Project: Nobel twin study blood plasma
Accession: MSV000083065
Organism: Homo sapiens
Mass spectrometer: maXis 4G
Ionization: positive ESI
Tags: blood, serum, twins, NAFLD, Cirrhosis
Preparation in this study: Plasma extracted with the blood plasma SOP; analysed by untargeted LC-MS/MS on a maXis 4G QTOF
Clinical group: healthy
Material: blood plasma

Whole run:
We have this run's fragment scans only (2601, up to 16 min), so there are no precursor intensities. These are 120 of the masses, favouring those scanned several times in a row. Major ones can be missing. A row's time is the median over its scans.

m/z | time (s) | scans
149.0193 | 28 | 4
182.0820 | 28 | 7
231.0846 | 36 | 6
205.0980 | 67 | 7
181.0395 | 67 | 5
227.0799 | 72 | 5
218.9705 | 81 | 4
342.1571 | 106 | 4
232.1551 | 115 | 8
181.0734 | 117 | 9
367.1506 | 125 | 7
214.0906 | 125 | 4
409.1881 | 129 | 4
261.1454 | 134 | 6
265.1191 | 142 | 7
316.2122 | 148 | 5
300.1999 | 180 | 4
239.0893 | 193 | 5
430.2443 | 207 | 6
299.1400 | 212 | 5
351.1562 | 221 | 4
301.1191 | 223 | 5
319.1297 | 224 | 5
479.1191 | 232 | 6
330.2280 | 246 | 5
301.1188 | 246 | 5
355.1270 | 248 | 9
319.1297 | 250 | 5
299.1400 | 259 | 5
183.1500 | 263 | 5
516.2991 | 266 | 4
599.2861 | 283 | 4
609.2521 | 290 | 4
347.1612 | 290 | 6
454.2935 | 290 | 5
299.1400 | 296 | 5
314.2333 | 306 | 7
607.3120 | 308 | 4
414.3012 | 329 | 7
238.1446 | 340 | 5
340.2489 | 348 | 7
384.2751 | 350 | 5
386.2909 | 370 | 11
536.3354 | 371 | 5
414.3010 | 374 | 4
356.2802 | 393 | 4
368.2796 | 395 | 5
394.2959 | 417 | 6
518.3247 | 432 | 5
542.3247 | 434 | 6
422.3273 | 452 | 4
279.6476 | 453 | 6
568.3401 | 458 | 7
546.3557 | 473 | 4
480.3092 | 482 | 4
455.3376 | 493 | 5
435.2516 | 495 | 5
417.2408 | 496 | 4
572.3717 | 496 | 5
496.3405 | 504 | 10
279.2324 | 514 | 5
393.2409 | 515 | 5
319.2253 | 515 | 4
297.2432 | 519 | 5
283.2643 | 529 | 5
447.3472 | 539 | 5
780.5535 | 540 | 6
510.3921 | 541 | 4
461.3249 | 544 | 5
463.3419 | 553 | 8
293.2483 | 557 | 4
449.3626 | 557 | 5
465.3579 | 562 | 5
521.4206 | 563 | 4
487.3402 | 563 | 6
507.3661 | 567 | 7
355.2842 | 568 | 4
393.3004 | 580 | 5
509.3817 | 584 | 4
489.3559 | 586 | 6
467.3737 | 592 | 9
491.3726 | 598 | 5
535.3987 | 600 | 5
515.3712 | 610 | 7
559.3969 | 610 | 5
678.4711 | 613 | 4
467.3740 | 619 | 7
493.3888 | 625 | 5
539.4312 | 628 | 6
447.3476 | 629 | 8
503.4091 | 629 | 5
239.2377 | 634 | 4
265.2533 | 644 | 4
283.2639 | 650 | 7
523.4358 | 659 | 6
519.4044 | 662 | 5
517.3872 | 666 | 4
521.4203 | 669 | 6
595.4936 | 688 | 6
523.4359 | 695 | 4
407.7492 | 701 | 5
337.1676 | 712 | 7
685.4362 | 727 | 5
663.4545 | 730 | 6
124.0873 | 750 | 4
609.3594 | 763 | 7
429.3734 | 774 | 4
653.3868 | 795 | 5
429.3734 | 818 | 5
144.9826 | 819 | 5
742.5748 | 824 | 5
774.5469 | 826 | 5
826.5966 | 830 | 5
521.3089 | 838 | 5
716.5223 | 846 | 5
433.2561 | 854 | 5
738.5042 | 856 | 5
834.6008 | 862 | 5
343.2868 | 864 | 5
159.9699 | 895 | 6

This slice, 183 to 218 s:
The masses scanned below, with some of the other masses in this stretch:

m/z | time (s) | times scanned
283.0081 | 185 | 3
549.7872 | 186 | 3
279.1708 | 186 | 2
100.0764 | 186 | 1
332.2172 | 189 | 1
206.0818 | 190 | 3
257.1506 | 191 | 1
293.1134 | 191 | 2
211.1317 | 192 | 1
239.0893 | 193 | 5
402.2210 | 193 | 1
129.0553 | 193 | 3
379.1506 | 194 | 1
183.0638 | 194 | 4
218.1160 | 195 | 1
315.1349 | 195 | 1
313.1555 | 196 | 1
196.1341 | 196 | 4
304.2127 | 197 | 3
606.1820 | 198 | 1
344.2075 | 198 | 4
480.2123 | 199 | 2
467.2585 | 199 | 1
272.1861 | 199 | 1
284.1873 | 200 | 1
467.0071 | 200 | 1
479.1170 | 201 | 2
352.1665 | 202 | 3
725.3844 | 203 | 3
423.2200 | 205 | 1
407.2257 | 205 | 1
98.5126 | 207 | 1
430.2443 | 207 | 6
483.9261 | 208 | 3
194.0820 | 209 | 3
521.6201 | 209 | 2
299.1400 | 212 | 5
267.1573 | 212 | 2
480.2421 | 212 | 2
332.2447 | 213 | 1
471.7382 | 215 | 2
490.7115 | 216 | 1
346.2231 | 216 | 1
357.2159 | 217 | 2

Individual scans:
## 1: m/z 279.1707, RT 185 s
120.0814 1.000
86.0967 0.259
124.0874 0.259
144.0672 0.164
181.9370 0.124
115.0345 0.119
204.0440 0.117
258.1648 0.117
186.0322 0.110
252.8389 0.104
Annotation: Likely formula C15H22N2O3 ([M+H]+, ion C15H23N2O3+). Confidence 0.85.
Assigned peaks:
  m/z 86.0967 C5H12N+
  m/z 120.0814 C8H10N+
  m/z 144.0672 C6H10NO3+

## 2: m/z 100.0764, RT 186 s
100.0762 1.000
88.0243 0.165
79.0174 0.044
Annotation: Best ion formula, uncertain: C5H10NO+. This scan alone may not settle the call.

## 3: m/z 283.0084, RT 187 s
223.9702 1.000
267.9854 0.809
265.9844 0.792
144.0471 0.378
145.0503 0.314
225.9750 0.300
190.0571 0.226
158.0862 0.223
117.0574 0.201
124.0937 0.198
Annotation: Best ion formula, uncertain: C11H12BrN2O2+. This scan alone may not settle the call. Much of the strong signal is not assigned to this ion.

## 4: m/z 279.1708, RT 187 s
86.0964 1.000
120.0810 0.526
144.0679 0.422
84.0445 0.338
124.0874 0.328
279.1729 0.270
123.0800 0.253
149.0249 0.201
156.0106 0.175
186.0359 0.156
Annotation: Likely formula C15H22N2O3 ([M+H]+, ion C15H23N2O3+). Confidence 0.86.
Chance of each structure for C15H22N2O3 [M+H]+:
  tolycaine, CCN(CC)CC(=O)Nc1c(C)cccc1C(=O)OC 0.09
  H-Leu-Phe-OH, CC(C)CC(N)C(=O)NC(Cc1ccccc1)C(=O)O 0.07
  H-Ile-Phe, CCC(C)C(N)C(=O)NC(Cc1ccccc1)C(=O)O 0.05
  other 0.79
Assigned peaks:
  m/z 84.0445 C4H6NO+
  m/z 86.0964 C5H12N+
  m/z 120.0810 C8H10N+
  m/z 123.0800 C8H11O+
  m/z 144.0679 C9H8N2+•
  m/z 149.0249 C8H5O3+
  m/z 279.1729 C15H23N2O3+ precursor

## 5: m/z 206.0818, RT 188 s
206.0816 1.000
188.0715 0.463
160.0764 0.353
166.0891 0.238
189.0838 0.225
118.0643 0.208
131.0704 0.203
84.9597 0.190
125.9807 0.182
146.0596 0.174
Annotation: Ion formula C11H12NO3+; adduct and structure open.

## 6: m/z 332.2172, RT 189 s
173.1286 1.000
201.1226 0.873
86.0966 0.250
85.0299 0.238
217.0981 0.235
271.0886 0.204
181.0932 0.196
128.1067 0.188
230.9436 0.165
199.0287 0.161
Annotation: Best ion formula, uncertain: C15H30N3O5+. This scan alone may not settle the call.

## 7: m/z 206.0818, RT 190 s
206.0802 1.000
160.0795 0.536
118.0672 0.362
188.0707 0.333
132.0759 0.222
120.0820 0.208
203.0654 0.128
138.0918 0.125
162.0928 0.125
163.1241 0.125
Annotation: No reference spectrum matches. No confident formula. Neutral losses: H2O to 188.0707, CO2 to 162.0928, C3H2O3 to 120.0820. By mass alone: 120.0820 C8H10N+. Often a marker: 120.0820 (phenylalanine immonium); isomers are possible.

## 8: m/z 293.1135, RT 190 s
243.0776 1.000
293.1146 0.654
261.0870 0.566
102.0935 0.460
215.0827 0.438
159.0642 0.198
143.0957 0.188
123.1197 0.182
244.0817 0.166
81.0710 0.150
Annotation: Likely formula C14H16N2O5 ([M+H]+, ion C14H17N2O5+). Confidence 0.77.
Chance of each structure for C14H16N2O5 [M+H]+:
  COC(=O)CCC(=O)Nc1ccc2c(c1)NC(=O)C(C)O2 0.07
  COC(=O)CCC(=O)Nc1cccc2c1NC(=O)C(C)O2 0.05
  Pukeleimide G, COCC1=CC(=CC(=O)N2CC(OC)=CC2=O)N(C)C1=O 0.04
  other 0.84
Assigned peaks:
  m/z 81.0710 C6H9+
  m/z 215.0827 C12H11N2O2+ (loss of C2H6O3)
  m/z 243.0776 C13H11N2O3+
  m/z 261.0870 C13H13N2O4+ (loss of CH4O)
  m/z 293.1146 C14H17N2O5+ precursor

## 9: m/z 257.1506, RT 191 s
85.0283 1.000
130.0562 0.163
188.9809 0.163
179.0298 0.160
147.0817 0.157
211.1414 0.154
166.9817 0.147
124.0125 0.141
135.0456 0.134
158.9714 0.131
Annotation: Best ion formula, uncertain: C12H21N2O4+.

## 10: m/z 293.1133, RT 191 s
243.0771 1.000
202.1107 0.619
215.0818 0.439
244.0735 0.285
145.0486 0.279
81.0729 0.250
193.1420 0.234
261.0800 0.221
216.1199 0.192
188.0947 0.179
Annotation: Best ion formula, uncertain: C14H17N2O5+. This scan alone may not settle the call.

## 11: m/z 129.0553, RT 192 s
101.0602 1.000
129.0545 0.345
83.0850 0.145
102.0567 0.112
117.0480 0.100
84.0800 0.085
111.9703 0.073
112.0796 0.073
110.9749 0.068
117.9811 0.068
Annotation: Likely formula C6H8O3 ([M+H]+, ion C6H9O3+). This scan alone may not settle the call. Confidence 0.74.
Chance of each structure for C6H8O3 [M+H]+:
  Furaneol, CC1=C(O)C(=O)C(C)O1 0.32
  4,4-dimethyl-5-methylidenedioxolan-3-one, C=C1OOC(=O)C1(C)C 0.11
  other 0.57
Assigned peaks:
  m/z 101.0602 C5H9O2+ (loss of CO)
  m/z 129.0545 C6H9O3+ precursor

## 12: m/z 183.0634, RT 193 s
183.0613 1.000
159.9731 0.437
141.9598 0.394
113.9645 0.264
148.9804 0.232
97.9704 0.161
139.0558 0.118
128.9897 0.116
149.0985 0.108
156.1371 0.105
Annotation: Reads as inorganic or metal-containing ion. This scan alone may not settle the call. Confidence 0.76.

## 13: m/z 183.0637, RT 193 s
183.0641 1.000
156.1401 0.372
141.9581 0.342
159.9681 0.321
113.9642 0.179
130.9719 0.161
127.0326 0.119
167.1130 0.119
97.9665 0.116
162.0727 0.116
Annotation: Reads as inorganic or metal-containing ion. This scan alone may not settle the call. Confidence 0.78.

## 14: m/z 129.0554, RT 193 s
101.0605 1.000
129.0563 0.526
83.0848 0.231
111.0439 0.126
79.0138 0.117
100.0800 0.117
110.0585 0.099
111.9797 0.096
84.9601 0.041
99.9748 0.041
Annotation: Tentatively Furaneol, CC1=C(O)C(=O)C(C)O1 (C6H8O3, [M+H]+). Confidence 0.52.
Chance of each structure for C6H8O3 [M+H]+:
  Furaneol, CC1=C(O)C(=O)C(C)O1 0.52
  1-hydroxy-4-methylpent-4-ene-2,3-dione, C=C(C)C(=O)C(=O)CO 0.04
  other 0.44
Assigned peaks:
  m/z 101.0605 C5H9O2+ (loss of CO)
  m/z 111.0439 C6H7O2+ (loss of H2O)
  m/z 129.0563 C6H9O3+ precursor

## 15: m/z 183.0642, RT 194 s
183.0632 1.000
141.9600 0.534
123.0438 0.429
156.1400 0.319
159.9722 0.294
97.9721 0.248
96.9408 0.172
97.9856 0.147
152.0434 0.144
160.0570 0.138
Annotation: Best ion formula, uncertain: C7H12NaO4+. Another ion of the same compound would help confirm this. Much of the strong signal is not assigned to this ion.

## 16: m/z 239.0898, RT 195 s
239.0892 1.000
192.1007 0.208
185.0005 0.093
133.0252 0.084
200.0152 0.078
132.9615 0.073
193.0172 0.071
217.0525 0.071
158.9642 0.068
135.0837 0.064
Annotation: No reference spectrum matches. No confident formula.

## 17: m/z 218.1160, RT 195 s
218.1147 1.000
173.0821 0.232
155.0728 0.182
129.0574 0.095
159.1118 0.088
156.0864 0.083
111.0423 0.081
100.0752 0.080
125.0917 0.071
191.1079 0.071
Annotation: Ion formula C11H17NNaO2+; adduct and structure open. Another ion of the same compound would help confirm this.

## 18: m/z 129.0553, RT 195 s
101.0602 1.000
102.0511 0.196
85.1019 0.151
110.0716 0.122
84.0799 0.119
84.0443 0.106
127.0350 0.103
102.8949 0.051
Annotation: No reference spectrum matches. No confident formula. Neutral losses: CO to 101.0602.

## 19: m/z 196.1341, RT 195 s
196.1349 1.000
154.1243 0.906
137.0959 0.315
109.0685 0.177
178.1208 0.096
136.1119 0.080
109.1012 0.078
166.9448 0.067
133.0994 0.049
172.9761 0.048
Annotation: Ion formula C11H18NO2+; adduct and structure open. This scan alone may not settle the call. Confidence 0.97.
Assigned peaks:
  m/z 109.1012 C8H13+ (loss of C3H5NO2)
  m/z 136.1119 C9H14N+ (loss of C2H4O2)
  m/z 137.0959 C9H13O+ (loss of C2H5NO)
  m/z 154.1243 C9H16NO+ (loss of C2H2O)
  m/z 196.1349 C11H18NO2+ precursor

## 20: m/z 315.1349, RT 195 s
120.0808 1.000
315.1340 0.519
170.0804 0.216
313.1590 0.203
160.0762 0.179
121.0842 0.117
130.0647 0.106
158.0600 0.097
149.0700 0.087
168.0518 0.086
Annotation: Best ion formula, uncertain: C17H19N2O4+. Confidence 0.59.
Chance of each structure for C17H18N2O4 [M+H]+:
  HPOB, O=C(NO)c1ccc(CC(=O)N(CCO)c2ccccc2)cc1 0.06
  2-[(3-methoxyphenyl)carbamoylamino]-3-phenylpropanoic acid, COc1cccc(NC(=O)NC(Cc2ccccc2)C(=O)O)c1 0.04
  other 0.90
Assigned peaks:
  m/z 120.0808 C8H10N+
  m/z 130.0647 C9H8N+
  m/z 158.0600 C10H8NO+
  m/z 160.0762 C10H10NO+
  m/z 315.1340 C17H19N2O4+ precursor

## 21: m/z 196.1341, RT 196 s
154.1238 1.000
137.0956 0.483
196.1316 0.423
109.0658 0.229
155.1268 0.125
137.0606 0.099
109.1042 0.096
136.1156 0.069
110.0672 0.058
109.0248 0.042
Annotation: Ion formula C11H18NO2+; adduct and structure open. This scan alone may not settle the call. Confidence 0.97.
Assigned peaks:
  m/z 109.0658 C7H9O+ (loss of C4H9NO)
  m/z 137.0606 C8H9O2+ (loss of C3H9N)
  m/z 154.1238 C9H16NO+ (loss of C2H2O)

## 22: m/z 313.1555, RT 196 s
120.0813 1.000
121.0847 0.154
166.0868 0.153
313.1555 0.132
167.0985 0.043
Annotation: Tentatively Phe-Phe, NC(Cc1ccccc1)C(=O)NC(Cc1ccccc1)C(=O)O or a related isomer (C18H20N2O3, [M+H]+). Confidence 0.58. Likely class: Carboxylic acids and derivatives.
Assigned peaks:
  m/z 120.0813 C8H10N+
  m/z 166.0868 C9H12NO2+
  m/z 313.1555 C18H21N2O3+ precursor

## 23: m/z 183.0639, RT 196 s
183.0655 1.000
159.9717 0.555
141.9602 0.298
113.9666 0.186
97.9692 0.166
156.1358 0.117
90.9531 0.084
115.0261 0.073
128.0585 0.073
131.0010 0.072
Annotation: Reads as inorganic or metal-containing ion. This scan alone may not settle the call. Confidence 0.76.

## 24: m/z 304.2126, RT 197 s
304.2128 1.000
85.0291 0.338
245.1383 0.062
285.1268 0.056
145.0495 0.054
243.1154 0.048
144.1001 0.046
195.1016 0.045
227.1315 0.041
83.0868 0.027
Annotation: Ion formula C15H30NO5+; adduct and structure open. Confidence 0.96. Likely class: Fatty Acyls.
Assigned peaks:
  m/z 83.0868 C6H11+
  m/z 85.0291 C4H5O2+
  m/z 145.0495 C6H9O4+
  m/z 245.1383 C12H21O5+ (loss of C3H9N)
  m/z 304.2128 C15H30NO5+ precursor

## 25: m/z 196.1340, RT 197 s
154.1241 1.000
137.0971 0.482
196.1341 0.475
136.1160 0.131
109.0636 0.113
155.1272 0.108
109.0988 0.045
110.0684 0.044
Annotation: Ion formula C11H18NO2+; adduct and structure open. This scan alone may not settle the call. Confidence 0.98.
Assigned peaks:
  m/z 137.0971 C9H13O+ (loss of C2H5NO)
  m/z 154.1241 C9H16NO+ (loss of C2H2O)
  m/z 196.1341 C11H18NO2+ precursor

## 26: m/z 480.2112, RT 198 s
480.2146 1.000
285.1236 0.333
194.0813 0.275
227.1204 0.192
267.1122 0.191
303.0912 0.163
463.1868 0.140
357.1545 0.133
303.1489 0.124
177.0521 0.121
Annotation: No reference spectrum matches. No confident formula. Neutral losses: NH3 to 463.1868.

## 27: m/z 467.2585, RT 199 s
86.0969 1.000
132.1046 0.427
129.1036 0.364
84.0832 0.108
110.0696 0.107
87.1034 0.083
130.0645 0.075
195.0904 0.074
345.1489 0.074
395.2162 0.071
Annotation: Best ion formula, uncertain: C25H32FN6O2+. This scan alone may not settle the call. Confidence 0.76.
Assigned peaks:
  m/z 86.0969 C5H12N+
  m/z 129.1036 C6H13N2O+
  m/z 345.1489 C16H18FN6O2+

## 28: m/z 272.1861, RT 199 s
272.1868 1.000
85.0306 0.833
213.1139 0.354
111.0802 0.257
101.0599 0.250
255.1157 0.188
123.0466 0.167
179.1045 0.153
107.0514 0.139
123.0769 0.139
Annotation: Best ion formula, uncertain: C14H26NO4+. Much of the strong signal is not assigned to this ion.

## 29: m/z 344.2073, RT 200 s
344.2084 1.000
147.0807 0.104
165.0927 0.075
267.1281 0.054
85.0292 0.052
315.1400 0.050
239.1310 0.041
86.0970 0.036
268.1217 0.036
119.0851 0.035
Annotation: Best ion formula, uncertain: C17H30NO6+. The call may need more than this one scan.

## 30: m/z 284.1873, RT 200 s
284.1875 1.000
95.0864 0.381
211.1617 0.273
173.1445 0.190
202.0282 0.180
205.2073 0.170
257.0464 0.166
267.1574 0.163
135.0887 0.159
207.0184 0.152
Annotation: Best ion formula, uncertain: C15H26NO4+. This scan alone may not settle the call. Much of the strong signal is not assigned to this ion.

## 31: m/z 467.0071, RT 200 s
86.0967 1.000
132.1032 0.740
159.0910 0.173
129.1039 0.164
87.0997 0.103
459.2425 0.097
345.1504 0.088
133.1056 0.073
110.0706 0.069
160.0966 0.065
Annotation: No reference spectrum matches. No confident formula. By mass alone: 132.1032 C6H14NO2+, 86.0967 C5H12N+.

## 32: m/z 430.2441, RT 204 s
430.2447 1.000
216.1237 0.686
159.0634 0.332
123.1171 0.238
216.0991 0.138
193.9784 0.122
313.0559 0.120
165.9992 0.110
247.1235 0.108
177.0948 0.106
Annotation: Best ion formula, uncertain: C21H36NO8+. This scan alone may not settle the call.

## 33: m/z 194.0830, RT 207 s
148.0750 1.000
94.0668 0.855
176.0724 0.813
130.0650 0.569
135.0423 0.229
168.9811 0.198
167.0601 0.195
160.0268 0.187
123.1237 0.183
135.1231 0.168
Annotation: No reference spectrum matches. No confident formula. Neutral losses: H2O to 176.0724. By mass alone: 130.0650 C9H8N+. Often a marker: 130.0650 (indole methylene); isomers are possible.

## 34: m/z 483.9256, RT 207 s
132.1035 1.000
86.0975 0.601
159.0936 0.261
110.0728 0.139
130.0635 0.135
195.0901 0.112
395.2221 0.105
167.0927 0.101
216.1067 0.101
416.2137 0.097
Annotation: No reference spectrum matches. No confident formula. By mass alone: 132.1035 C6H14NO2+, 86.0975 C5H12N+. Often a marker: 86.0975 (leucine or isoleucine immonium); isomers are possible.

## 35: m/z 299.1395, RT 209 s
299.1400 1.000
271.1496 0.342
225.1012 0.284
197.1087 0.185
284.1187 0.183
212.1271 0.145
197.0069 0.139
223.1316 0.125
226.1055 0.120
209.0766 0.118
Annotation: Best ion formula, uncertain: C17H19N2O3+.

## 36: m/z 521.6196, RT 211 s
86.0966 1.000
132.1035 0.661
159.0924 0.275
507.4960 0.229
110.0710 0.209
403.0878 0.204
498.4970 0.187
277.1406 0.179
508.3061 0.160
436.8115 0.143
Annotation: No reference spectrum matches. No confident formula. By mass alone: 159.0924 C10H11N2+, 132.1035 C6H14NO2+, 110.0710 C5H8N3+, 86.0966 C5H12N+. Often a marker: 159.0924 (tryptophan immonium), 110.0710 (histidine immonium), 86.0966 (leucine or isoleucine immonium); isomers are possible.

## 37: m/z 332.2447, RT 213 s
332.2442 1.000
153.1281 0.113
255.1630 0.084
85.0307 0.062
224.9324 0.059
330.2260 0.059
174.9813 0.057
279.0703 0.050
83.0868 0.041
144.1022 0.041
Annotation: Best ion formula, uncertain: C17H34NO5+. This scan alone may not settle the call.

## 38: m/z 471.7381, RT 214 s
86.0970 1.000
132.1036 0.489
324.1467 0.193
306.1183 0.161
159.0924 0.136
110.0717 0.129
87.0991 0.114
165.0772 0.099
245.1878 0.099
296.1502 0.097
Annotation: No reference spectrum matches. No confident formula. By mass alone: 159.0924 C10H11N2+, 86.0970 C5H12N+. Often a marker: 86.0970 (leucine or isoleucine immonium); isomers are possible.

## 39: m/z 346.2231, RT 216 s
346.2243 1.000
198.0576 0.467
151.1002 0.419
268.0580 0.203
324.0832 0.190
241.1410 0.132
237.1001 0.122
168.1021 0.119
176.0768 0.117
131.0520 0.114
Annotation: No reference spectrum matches. No confident formula.

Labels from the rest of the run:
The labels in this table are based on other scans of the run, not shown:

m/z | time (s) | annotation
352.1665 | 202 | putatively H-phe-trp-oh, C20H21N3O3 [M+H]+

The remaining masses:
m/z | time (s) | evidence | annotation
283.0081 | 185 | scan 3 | tentatively C11H12BrN2O2+ (the spectrum may be mixed)
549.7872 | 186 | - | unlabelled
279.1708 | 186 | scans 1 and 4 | probably C15H22N2O3 [M+H]+
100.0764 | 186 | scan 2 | tentatively C5H10NO+
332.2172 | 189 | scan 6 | tentatively C15H30N3O5+
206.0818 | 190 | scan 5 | probably C11H12NO3+
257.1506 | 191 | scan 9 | tentatively C12H21N2O4+
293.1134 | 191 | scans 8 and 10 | probably C14H16N2O5 [M+H]+
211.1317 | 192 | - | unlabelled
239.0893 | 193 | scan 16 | unlabelled
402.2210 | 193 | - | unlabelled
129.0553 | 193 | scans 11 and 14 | tentatively Furaneol, C6H8O3 [M+H]+
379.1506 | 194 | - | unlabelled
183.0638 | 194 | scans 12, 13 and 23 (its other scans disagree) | probably an inorganic or metal-containing ion
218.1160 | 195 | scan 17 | probably C11H17NNaO2+
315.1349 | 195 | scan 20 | tentatively C17H19N2O4+
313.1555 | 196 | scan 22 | tentatively Phe-Phe or an isomer, C18H20N2O3 [M+H]+
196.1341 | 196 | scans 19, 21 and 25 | probably C11H18NO2+
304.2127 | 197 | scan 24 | C15H30NO5+
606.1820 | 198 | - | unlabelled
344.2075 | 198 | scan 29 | tentatively C17H30NO6+
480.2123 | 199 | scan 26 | unlabelled
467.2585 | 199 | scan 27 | tentatively C25H32FN6O2+
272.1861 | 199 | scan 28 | tentatively C14H26NO4+ (the spectrum may be mixed)
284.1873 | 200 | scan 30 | tentatively C15H26NO4+ (the spectrum may be mixed)
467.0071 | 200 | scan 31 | unlabelled
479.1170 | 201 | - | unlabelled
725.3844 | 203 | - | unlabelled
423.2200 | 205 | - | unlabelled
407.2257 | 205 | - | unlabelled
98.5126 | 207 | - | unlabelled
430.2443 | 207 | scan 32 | tentatively C21H36NO8+
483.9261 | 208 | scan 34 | unlabelled
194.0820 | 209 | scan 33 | unlabelled
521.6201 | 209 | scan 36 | unlabelled
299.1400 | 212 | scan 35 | tentatively C17H19N2O3+
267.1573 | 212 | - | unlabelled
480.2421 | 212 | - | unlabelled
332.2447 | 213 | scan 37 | tentatively C17H34NO5+
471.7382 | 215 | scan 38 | unlabelled
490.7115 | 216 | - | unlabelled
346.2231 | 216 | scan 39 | unlabelled
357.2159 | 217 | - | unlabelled